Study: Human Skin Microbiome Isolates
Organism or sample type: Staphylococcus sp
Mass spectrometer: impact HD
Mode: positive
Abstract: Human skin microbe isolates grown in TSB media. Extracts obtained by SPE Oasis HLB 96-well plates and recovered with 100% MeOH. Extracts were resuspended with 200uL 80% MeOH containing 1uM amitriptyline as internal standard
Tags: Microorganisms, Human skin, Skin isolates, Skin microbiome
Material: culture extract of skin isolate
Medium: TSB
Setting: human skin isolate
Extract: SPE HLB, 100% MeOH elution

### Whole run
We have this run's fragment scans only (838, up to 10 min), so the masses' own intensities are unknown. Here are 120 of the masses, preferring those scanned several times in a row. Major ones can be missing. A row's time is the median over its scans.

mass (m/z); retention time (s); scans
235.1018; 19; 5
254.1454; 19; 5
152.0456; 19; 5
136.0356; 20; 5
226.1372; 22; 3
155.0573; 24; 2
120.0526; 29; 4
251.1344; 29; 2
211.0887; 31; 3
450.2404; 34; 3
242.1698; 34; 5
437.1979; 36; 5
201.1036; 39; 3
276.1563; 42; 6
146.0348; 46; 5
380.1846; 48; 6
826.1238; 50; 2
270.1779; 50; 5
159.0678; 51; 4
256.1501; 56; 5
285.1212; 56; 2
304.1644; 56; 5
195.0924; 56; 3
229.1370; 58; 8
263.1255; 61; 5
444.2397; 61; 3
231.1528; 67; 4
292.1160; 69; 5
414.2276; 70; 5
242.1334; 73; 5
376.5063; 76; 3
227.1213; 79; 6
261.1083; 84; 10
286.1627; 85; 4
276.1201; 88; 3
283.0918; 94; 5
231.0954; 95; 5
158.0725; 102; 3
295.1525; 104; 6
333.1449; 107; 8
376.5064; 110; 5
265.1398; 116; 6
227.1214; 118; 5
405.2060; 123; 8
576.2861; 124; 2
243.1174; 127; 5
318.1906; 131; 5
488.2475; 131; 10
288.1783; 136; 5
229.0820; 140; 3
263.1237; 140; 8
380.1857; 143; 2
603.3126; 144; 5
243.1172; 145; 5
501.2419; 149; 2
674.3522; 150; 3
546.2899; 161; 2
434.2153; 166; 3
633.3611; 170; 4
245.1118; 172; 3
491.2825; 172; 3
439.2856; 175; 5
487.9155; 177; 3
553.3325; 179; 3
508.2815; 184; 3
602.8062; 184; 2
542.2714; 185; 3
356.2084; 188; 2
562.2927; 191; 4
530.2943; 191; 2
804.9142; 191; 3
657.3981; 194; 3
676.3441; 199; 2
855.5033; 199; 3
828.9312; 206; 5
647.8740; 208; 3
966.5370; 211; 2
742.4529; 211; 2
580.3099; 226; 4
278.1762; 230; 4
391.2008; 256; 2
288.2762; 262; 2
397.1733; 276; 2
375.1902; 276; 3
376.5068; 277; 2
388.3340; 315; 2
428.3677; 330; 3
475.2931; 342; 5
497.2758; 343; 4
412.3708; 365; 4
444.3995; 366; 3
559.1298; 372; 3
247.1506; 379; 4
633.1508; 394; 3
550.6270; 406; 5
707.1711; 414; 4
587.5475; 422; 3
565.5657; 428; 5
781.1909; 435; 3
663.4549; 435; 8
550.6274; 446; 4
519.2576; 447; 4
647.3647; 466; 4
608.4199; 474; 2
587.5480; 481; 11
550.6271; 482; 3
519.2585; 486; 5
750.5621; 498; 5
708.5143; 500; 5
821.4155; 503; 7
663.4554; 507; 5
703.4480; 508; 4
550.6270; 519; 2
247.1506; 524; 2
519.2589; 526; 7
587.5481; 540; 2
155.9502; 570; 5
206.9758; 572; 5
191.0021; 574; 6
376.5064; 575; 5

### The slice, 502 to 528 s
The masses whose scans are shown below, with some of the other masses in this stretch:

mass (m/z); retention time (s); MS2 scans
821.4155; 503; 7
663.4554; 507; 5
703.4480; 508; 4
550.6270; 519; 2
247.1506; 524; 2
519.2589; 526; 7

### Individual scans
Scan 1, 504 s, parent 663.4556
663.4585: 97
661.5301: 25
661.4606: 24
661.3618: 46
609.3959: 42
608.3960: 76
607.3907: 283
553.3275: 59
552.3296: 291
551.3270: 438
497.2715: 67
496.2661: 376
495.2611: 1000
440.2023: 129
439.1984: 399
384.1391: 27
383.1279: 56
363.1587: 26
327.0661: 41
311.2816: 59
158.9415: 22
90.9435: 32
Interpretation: Ion formula C42H64O4P+; adduct and structure open. A better scan would help confirm this.

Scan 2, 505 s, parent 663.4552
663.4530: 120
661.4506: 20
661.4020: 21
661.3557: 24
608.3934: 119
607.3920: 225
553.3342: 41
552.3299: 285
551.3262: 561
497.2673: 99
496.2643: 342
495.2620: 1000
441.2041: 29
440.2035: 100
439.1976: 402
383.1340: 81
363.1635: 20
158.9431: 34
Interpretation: Ion formula C42H64O4P+; adduct and structure open. A better scan would help confirm this.

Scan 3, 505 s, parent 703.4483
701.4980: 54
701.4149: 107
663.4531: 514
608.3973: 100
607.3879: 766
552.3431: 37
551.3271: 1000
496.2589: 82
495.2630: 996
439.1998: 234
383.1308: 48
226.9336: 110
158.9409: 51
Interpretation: Best ion formula, uncertain: C42H65NaO5P+.
Annotated peaks:
439.1998 C24H33NaO4P+
495.2630 C28H41NaO4P+
607.3879 C36H57NaO4P+ (C6H8O lost)

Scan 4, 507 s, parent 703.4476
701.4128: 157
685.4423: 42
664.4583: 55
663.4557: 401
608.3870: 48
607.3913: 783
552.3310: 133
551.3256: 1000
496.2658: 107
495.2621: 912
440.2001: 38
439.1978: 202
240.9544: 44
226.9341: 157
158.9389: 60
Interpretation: Best ion formula, uncertain: C42H65NaO5P+.
Annotated peaks:
495.2621 C28H41NaO4P+
551.3256 C32H49NaO4P+
607.3913 C38H56O4P+ (C4H9NaO lost)
663.4557 C42H64O4P+ (HNaO lost)

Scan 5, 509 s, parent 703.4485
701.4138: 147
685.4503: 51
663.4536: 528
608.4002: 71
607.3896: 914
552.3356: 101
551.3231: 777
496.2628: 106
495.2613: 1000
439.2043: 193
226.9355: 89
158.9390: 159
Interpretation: Best ion formula, uncertain: C42H65NaO5P+.

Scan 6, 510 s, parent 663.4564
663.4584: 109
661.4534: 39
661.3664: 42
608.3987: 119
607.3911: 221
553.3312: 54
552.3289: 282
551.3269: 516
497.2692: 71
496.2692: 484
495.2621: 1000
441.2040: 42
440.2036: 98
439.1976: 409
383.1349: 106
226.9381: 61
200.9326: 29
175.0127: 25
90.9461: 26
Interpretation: Ion formula C42H64O4P+; adduct and structure open. A better scan would help confirm this.

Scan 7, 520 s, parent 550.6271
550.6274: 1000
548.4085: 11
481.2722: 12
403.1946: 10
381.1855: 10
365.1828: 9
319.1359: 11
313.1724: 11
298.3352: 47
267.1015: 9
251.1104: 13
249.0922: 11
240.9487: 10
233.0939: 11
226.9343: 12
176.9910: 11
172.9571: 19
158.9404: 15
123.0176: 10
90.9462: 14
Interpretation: Reads as inorganic or metal-containing ion. A better scan would help confirm this.

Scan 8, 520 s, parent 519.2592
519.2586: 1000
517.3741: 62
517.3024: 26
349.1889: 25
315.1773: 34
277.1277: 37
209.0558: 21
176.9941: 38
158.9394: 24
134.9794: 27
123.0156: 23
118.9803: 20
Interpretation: Best ion formula, uncertain: C27H34F3N4O3+. A better scan would help confirm this.

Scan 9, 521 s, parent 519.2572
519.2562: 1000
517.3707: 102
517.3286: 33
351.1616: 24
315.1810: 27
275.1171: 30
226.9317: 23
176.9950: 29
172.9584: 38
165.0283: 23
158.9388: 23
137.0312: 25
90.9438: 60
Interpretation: Ion formula C27H34F3N4O3+; adduct and structure open. A better scan would help confirm this.

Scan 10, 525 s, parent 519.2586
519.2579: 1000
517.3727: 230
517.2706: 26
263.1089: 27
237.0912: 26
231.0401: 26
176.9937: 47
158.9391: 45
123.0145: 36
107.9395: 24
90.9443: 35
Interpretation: Ion formula C27H34F3N4O3+; adduct and structure open. A better scan would help confirm this.

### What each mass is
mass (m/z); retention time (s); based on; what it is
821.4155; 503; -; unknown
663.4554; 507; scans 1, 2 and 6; probably C42H64O4P+
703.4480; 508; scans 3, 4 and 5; tentatively C42H65NaO5P+
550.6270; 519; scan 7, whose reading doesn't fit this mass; unknown
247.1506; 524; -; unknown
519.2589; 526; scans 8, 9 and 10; tentatively C27H34F3N4O3+